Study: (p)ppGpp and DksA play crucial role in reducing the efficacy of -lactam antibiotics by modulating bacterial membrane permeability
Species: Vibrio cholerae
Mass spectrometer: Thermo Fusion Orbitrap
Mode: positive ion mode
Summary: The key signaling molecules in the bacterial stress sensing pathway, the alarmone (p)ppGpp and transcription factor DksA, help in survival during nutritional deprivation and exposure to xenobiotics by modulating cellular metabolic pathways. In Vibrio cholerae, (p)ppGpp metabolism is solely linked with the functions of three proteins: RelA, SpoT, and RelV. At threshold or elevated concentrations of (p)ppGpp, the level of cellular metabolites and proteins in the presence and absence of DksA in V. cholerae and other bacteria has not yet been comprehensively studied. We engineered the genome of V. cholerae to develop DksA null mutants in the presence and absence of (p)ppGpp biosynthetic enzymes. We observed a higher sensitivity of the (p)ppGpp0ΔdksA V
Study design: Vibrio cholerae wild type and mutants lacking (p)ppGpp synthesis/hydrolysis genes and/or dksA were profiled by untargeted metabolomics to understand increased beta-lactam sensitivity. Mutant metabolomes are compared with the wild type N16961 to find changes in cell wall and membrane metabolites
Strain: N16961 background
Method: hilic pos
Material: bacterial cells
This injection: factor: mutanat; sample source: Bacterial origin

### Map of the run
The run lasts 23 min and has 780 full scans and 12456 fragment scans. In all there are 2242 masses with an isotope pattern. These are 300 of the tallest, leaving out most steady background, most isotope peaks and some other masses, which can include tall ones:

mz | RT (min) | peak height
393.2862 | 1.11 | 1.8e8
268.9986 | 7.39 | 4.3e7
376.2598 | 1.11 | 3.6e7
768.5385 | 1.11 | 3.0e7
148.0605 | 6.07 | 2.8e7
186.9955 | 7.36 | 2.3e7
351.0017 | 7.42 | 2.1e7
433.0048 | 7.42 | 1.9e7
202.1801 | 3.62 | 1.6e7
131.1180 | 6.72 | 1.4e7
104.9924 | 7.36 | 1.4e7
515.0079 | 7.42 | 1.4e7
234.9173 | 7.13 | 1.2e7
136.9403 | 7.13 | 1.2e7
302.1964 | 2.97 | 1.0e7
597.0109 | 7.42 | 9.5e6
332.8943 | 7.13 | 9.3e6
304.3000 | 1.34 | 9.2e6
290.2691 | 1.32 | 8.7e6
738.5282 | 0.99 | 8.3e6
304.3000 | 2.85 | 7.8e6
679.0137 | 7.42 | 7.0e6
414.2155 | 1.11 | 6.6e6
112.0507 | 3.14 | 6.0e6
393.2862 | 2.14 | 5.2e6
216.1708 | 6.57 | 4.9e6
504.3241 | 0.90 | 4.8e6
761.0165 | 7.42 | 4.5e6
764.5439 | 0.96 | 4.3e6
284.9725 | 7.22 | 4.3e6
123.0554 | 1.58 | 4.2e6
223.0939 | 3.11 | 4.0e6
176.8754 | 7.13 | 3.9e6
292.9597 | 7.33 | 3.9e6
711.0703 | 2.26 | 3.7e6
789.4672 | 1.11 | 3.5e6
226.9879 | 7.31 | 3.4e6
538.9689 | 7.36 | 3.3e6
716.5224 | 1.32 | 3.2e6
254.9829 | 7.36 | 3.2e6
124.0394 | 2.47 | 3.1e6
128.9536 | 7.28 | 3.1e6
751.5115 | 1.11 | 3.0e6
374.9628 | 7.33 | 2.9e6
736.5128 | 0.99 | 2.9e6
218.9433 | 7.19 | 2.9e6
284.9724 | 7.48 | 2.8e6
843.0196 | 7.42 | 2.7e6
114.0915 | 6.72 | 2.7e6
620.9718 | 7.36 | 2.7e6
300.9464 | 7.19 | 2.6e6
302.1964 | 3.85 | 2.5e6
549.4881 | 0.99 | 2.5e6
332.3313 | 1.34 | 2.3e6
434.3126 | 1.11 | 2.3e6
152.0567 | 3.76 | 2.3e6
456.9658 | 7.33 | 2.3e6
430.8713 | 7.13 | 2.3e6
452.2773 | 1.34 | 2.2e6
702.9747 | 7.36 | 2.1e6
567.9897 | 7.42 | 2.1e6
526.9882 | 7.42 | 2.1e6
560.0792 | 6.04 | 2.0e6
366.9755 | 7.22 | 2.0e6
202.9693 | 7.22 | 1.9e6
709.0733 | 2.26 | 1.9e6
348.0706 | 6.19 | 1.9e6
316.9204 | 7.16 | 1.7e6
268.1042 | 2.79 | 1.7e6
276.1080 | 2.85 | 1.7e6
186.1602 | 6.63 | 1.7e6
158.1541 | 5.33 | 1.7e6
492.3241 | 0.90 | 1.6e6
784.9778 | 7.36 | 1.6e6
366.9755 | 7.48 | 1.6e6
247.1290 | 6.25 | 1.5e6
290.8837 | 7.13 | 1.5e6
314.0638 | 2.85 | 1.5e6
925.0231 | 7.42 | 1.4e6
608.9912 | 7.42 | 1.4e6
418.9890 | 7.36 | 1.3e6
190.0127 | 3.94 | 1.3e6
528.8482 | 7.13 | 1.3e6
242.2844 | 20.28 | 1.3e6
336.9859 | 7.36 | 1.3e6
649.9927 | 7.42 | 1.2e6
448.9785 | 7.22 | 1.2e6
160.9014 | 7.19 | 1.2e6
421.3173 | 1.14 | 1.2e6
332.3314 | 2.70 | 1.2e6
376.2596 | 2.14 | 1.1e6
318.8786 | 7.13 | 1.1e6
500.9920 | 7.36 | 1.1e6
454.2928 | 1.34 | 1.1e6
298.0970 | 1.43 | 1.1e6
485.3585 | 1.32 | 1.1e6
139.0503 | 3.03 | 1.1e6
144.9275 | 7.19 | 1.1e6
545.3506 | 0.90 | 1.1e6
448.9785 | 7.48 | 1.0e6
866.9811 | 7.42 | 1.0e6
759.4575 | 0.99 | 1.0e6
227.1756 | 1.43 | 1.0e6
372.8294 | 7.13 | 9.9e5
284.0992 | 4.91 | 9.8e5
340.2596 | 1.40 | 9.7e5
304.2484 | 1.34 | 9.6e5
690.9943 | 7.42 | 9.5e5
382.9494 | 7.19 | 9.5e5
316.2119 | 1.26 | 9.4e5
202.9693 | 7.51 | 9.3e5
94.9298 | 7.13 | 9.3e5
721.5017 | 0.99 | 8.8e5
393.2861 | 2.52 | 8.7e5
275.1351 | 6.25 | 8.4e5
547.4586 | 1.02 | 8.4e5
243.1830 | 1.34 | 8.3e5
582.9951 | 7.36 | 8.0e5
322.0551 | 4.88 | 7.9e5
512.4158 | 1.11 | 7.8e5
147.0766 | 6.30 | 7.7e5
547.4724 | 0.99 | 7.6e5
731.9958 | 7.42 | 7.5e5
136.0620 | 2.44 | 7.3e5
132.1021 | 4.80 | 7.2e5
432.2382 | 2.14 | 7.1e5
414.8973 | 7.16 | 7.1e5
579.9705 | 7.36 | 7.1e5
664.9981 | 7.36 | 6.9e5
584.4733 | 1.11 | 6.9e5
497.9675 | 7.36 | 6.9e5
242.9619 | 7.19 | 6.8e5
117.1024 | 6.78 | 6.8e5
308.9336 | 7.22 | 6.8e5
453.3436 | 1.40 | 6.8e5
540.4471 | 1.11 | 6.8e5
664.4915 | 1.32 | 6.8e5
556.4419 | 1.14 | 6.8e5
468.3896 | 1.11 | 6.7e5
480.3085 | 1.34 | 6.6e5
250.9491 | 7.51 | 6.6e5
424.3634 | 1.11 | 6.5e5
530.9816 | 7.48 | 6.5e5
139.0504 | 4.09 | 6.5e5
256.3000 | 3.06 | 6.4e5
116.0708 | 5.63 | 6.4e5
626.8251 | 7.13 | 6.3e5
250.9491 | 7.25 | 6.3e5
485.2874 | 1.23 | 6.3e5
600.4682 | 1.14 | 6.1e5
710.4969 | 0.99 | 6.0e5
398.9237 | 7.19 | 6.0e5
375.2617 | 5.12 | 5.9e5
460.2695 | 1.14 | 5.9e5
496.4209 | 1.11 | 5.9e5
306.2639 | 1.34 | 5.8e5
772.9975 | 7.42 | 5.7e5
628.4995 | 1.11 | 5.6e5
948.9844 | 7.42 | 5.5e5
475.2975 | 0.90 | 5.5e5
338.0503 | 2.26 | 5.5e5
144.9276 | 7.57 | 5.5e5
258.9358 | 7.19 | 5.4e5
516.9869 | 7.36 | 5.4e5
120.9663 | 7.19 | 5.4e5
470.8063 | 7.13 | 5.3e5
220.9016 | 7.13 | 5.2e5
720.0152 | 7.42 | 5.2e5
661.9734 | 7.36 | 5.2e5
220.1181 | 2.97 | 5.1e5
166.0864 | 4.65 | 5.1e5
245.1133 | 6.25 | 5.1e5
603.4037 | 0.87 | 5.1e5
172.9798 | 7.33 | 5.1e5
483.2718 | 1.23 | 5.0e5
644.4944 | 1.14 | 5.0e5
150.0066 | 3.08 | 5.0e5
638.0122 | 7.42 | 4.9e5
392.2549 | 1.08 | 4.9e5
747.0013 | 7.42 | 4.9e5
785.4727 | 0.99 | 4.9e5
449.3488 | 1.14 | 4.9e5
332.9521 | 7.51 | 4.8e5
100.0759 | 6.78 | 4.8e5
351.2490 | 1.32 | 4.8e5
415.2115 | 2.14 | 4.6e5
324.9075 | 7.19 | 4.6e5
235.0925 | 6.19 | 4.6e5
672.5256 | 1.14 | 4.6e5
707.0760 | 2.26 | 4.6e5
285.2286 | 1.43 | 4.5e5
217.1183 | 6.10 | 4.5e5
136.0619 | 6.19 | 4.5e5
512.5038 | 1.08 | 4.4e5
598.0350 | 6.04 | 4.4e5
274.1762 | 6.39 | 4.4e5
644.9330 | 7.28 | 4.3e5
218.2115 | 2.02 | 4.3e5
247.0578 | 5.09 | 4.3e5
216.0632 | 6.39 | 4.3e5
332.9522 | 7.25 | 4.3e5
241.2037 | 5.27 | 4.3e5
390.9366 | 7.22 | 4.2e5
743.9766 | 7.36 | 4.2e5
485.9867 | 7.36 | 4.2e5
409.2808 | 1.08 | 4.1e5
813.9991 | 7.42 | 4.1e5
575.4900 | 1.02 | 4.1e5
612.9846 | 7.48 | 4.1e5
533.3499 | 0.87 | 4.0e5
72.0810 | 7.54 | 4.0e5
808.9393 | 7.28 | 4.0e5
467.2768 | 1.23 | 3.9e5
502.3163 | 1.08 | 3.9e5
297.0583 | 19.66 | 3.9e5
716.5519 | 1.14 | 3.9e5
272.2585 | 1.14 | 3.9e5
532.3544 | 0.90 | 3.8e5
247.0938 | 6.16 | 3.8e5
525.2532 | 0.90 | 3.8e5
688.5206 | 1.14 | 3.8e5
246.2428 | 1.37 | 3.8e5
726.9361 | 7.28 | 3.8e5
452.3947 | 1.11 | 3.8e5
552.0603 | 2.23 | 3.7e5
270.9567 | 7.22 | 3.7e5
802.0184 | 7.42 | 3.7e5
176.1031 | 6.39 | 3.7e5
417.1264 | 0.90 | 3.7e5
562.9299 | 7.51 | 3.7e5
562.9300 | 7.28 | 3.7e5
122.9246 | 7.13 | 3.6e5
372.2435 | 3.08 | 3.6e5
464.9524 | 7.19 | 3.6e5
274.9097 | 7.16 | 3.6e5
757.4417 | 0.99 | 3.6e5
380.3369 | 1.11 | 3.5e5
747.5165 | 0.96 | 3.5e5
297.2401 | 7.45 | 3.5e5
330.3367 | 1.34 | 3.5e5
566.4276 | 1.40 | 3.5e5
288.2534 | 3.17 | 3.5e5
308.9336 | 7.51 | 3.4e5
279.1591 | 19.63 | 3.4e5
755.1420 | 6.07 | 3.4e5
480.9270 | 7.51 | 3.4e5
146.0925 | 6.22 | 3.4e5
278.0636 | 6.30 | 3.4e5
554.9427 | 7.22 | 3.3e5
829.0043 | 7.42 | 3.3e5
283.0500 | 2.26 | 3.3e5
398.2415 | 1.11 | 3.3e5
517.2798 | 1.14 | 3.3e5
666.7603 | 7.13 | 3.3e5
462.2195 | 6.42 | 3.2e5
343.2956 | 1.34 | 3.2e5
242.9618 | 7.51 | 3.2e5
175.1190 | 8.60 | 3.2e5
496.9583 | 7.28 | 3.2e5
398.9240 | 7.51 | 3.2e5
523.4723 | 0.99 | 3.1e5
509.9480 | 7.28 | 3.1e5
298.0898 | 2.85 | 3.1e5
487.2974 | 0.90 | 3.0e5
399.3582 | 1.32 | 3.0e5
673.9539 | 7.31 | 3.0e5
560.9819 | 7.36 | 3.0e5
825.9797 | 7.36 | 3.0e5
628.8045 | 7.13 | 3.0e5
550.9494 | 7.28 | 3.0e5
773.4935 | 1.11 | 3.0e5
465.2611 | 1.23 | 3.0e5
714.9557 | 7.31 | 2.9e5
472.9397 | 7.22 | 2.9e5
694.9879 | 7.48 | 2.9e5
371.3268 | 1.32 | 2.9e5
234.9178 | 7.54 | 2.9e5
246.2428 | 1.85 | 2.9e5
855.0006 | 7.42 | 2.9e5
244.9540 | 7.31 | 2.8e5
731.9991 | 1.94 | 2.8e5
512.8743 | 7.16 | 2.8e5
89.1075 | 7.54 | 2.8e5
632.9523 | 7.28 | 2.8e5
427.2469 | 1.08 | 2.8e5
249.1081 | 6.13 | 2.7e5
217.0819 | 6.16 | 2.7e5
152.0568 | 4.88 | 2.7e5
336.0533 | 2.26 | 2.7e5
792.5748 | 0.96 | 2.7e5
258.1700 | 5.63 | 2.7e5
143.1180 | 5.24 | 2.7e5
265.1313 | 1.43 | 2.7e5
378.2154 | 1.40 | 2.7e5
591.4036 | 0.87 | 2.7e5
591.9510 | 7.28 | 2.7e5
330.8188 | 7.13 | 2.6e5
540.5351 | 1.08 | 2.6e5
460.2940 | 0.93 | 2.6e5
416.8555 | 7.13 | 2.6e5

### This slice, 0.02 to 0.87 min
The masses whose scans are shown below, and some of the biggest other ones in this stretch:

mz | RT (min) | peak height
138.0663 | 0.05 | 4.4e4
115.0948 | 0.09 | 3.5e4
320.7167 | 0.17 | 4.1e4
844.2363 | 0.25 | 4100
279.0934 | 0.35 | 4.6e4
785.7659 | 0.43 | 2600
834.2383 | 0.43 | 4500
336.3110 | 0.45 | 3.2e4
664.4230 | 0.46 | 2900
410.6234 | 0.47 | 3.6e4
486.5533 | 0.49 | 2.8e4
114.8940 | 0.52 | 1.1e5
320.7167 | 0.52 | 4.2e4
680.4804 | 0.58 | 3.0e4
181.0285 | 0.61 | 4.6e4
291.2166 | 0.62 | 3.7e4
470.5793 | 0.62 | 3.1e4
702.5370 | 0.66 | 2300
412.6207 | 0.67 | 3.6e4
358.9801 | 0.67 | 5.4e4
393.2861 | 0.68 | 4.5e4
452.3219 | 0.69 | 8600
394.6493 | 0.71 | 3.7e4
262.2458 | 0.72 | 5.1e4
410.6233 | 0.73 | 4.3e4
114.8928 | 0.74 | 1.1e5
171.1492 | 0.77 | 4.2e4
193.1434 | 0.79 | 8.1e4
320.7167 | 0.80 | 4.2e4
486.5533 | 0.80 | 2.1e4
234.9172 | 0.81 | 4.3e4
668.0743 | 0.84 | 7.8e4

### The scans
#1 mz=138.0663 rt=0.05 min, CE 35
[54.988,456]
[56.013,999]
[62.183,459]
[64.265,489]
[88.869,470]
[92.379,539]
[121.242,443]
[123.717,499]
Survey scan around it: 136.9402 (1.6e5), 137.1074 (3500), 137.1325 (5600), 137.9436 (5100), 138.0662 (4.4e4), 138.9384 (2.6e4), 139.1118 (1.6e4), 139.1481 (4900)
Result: The ion is C6H8N3O+. Much of the strong signal is not assigned to this ion.

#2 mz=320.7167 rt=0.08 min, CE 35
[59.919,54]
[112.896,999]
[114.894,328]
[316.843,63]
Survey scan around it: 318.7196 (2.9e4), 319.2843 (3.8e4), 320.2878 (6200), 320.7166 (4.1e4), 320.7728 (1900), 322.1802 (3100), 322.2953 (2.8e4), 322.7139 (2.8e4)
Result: Reads as inorganic or metal-containing ion. A better scan would help confirm this.

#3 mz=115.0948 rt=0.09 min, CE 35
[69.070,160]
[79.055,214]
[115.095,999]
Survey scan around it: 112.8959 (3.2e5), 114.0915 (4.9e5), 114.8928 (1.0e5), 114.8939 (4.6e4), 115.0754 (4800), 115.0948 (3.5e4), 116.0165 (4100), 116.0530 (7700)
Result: The ion is C6H12NO+. What was isolated is the M+1 isotope of that ion. The spectrum may be mixed.

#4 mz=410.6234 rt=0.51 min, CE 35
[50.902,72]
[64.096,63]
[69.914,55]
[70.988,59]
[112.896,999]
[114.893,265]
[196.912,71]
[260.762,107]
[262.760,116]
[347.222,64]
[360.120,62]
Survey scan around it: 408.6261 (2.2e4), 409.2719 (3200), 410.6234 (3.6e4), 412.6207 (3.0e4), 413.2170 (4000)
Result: Reads as inorganic or metal-containing ion. A better scan would help confirm this.

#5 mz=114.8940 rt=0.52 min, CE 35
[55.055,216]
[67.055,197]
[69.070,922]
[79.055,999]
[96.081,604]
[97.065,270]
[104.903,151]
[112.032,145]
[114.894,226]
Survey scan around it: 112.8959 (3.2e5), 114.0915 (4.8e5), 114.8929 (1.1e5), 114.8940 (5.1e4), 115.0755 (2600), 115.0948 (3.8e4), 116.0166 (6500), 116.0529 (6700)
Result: Formula: undetermined. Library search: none.

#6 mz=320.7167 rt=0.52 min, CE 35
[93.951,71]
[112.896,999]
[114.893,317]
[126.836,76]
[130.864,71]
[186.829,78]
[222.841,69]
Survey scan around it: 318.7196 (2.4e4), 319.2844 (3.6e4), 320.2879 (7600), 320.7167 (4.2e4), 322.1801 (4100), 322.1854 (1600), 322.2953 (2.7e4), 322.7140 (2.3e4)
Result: Reads as inorganic or metal-containing ion. A better scan would help confirm this.

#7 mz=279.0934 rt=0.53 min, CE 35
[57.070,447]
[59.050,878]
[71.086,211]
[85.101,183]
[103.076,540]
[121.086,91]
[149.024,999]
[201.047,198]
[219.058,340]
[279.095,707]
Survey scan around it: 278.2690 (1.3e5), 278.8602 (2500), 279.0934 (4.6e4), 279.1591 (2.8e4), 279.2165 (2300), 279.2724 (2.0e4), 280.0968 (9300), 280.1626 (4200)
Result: Tentative composition C18H16OP+. The spectrum may be mixed.

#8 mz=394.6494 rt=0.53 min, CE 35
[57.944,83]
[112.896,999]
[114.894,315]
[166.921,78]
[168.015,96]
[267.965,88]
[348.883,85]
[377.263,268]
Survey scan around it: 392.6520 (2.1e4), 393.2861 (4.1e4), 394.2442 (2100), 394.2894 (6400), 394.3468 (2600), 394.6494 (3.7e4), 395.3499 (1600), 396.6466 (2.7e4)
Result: Reads as inorganic or metal-containing ion. A better scan would help confirm this.

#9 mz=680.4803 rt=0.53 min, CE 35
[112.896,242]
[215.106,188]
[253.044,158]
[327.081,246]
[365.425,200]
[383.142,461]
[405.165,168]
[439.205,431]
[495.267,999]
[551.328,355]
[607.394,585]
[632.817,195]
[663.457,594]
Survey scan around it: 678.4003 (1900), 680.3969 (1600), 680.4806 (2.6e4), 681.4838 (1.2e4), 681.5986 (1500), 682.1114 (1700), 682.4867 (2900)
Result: C42H67NO4P+; most likely C42H63O4P as [M+NH4]+. No structure assigned.
Fragment ions: m/z 383.142 C22H24O4P+; m/z 439.205 C26H32O4P+; m/z 495.267 C30H40O4P+; m/z 607.394 C38H56O4P+ (C4H11N lost); m/z 663.457 C42H64O4P+ (NH3 lost)

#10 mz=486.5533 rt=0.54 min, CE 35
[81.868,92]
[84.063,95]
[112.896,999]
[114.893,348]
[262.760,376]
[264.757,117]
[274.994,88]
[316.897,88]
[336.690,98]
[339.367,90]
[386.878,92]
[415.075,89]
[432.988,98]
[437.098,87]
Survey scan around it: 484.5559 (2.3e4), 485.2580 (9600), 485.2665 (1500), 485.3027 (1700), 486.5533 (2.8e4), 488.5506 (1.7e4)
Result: Reads as inorganic or metal-containing ion.

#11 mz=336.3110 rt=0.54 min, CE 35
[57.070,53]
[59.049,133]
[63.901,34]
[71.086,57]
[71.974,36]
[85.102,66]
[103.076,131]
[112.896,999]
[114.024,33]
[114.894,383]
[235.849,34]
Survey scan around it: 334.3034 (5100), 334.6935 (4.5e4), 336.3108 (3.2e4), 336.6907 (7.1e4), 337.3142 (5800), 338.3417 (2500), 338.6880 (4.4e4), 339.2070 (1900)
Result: Tentative composition C18H42NO4+. Much of the strong signal is not assigned to this ion. The spectrum may be mixed.

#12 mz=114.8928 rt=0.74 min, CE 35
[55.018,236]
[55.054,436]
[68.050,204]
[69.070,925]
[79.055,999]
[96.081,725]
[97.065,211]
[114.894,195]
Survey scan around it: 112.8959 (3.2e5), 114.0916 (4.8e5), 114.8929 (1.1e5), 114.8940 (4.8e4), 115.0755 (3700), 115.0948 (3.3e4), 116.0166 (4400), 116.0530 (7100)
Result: Formula: undetermined. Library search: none.

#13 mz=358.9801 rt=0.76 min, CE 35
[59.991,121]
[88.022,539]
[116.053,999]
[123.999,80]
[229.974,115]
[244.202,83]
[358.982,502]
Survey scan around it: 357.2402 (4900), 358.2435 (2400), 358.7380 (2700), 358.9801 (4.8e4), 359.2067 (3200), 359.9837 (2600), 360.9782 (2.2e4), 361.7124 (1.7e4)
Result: Probably not a sample metabolite as such: aluminium adduct ion, AlC15H8O7S+.

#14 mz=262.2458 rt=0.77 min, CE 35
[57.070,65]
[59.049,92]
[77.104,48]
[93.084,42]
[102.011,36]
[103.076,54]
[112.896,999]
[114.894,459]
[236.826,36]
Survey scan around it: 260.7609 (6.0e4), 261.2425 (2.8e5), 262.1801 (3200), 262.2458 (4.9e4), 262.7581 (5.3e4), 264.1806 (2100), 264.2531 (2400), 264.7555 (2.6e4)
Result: The ion is C15H33O3+. What was isolated is the M+1 isotope of that ion. The spectrum may be mixed.

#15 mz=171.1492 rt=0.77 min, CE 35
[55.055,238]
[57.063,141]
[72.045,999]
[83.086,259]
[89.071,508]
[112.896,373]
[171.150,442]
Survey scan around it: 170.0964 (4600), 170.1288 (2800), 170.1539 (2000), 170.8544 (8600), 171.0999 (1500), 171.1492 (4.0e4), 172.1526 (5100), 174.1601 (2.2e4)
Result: Tentatively 3-Cyclohexyl-1,1-dimethylurea, CN(C)C(=O)NC1CCCCC1 (C9H18N2O, [M+H]+).
Fragment ions: m/z 55.055 C4H7+; m/z 72.045 C3H6NO+ (C6H13N lost); m/z 83.086 C6H11+ (C3H8N2O lost); m/z 89.071 C3H9N2O+ (C6H10 lost); m/z 171.150 C9H19N2O+ precursor
Possible structures for C9H18N2O [M+H]+ (probability): 3-Cyclohexyl-1,1-dimethylurea, CN(C)C(=O)NC1CCCCC1 60%; N,N,4,4,6-pentamethyl-5,6-dihydro-1,3-oxazin-2-amine, CC1CC(C)(C)N=C(N(C)C)O1 5%; other 35%

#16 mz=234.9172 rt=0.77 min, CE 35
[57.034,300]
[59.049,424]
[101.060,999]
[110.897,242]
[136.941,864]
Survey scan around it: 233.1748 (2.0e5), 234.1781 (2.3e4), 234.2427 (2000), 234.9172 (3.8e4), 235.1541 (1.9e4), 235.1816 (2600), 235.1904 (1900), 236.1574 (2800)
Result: Mass differences fit H3PO4 to 136.941. Formula: undetermined. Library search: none. The spectrum may be mixed.

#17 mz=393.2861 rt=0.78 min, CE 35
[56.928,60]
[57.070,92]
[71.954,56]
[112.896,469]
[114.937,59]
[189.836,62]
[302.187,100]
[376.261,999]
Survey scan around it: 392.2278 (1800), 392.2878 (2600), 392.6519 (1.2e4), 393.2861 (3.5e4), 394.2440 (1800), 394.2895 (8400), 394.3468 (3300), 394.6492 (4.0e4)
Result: Tentative composition C21H37N4O3+. A better scan would help confirm this.
Fragment ions: m/z 57.070 C4H9+; m/z 376.261 C21H34N3O3+ (NH3 lost)

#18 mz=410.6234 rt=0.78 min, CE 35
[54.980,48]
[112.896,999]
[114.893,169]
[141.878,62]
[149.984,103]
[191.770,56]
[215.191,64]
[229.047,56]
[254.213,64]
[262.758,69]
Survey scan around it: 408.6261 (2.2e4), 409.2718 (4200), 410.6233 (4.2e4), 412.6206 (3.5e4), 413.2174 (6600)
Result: Reads as inorganic or metal-containing ion. A better scan would help confirm this.

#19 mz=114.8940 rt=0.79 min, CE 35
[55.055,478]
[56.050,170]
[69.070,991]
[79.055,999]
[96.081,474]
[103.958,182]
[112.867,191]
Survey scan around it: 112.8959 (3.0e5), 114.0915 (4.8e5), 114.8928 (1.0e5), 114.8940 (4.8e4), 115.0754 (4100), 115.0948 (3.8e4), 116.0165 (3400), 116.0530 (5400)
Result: Formula: undetermined. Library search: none.

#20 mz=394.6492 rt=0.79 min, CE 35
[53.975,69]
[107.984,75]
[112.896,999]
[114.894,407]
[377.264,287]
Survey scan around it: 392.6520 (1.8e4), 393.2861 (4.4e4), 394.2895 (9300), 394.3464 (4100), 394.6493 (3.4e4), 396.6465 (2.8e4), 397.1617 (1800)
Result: Reads as inorganic or metal-containing ion. A better scan would help confirm this.

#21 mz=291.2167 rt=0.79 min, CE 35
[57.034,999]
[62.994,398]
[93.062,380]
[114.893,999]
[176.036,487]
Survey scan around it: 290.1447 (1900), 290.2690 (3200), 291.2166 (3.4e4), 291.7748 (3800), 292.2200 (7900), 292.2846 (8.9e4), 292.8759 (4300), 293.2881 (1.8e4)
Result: Tentative composition C15H31O5+. Much of the strong signal is not assigned to this ion.

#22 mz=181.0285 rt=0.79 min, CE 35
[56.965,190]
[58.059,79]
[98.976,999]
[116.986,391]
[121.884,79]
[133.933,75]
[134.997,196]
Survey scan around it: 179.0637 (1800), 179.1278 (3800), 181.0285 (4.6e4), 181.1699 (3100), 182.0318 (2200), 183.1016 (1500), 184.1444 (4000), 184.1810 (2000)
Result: Reads as inorganic or metal-containing ion.

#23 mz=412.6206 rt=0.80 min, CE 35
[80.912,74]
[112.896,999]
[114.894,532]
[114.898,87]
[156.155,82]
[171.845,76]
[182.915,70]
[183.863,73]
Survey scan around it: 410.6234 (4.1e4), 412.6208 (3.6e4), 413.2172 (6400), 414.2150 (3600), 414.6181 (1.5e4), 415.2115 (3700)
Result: Reads as inorganic or metal-containing ion. A better scan would help confirm this.

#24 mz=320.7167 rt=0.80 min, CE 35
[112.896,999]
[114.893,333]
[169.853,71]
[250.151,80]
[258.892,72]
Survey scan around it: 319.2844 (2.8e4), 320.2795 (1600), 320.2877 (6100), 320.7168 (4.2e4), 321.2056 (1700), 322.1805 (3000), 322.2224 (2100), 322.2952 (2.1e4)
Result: Reads as inorganic or metal-containing ion.

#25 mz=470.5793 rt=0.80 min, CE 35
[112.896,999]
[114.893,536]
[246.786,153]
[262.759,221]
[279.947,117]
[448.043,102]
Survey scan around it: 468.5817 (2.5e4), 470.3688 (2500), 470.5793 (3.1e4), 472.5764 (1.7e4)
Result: Reads as inorganic or metal-containing ion.

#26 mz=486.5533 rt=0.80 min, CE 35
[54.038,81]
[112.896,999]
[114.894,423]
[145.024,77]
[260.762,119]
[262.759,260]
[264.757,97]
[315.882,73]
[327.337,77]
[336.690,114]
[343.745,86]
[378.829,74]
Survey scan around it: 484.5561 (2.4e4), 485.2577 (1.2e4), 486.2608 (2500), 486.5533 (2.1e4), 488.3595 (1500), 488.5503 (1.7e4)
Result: Reads as inorganic or metal-containing ion.

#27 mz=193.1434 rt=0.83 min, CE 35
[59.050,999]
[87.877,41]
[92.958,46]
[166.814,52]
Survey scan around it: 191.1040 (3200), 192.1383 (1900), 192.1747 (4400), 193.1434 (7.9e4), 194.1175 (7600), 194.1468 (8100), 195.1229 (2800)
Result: The ion is C9H21O4+.
Fragment ions: m/z 59.050 C3H7O+

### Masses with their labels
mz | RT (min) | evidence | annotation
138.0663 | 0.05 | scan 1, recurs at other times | probably C6H8N3O+ (the spectrum may be mixed) (perhaps background, or a peak's tail)
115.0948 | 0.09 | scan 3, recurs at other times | perhaps an isotope peak of C6H12NO+ (perhaps background, or a peak's tail)
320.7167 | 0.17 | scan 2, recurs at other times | probably an inorganic or metal-containing ion (perhaps background, or a peak's tail)
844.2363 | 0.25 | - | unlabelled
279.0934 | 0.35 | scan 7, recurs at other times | tentatively C18H16OP+ (the spectrum may be mixed) (perhaps background, or a peak's tail)
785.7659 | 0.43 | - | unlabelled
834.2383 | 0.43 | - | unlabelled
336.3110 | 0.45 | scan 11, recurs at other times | tentatively C18H42NO4+ (the spectrum may be mixed) (perhaps background, or a peak's tail)
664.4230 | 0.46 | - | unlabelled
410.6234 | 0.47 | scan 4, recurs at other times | probably an inorganic or metal-containing ion (perhaps background, or a peak's tail)
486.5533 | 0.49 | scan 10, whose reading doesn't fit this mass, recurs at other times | unlabelled (perhaps background, or a peak's tail)
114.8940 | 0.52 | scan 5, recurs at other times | unlabelled (perhaps background, or a peak's tail)
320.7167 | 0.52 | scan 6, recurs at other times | probably an inorganic or metal-containing ion (perhaps background, or a peak's tail)
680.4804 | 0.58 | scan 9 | probably C42H63O4P [M+NH4]+
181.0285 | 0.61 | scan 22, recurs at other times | probably an inorganic or metal-containing ion (perhaps background, or a peak's tail)
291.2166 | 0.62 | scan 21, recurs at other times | tentatively C15H31O5+ (the spectrum may be mixed) (perhaps background, or a peak's tail)
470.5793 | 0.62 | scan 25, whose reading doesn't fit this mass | unlabelled
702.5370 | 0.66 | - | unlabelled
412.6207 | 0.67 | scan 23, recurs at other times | probably an inorganic or metal-containing ion (perhaps background, or a peak's tail)
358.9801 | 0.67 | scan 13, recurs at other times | probably an aluminium adduct ion (perhaps background, or a peak's tail)
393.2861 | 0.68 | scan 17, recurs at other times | tentatively C21H37N4O3+ (perhaps background, or a peak's tail)
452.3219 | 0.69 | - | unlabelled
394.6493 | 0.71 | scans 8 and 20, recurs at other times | probably an inorganic or metal-containing ion (perhaps background, or a peak's tail)
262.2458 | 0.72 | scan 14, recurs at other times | perhaps an isotope peak of C15H33O3+ (perhaps background, or a peak's tail)
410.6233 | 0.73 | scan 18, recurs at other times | probably an inorganic or metal-containing ion (perhaps background, or a peak's tail)
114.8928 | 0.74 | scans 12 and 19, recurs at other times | unlabelled (perhaps background, or a peak's tail)
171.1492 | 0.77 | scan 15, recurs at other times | tentatively 3-Cyclohexyl-1,1-dimethylurea, C9H18N2O [M+H]+ (perhaps background, or a peak's tail)
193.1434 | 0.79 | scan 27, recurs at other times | C9H21O4+ (perhaps background, or a peak's tail)
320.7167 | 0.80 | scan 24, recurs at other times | probably an inorganic or metal-containing ion (perhaps background, or a peak's tail)
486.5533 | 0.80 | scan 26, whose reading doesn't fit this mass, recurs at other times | unlabelled (perhaps background, or a peak's tail)
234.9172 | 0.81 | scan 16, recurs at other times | unlabelled (perhaps background, or a peak's tail)
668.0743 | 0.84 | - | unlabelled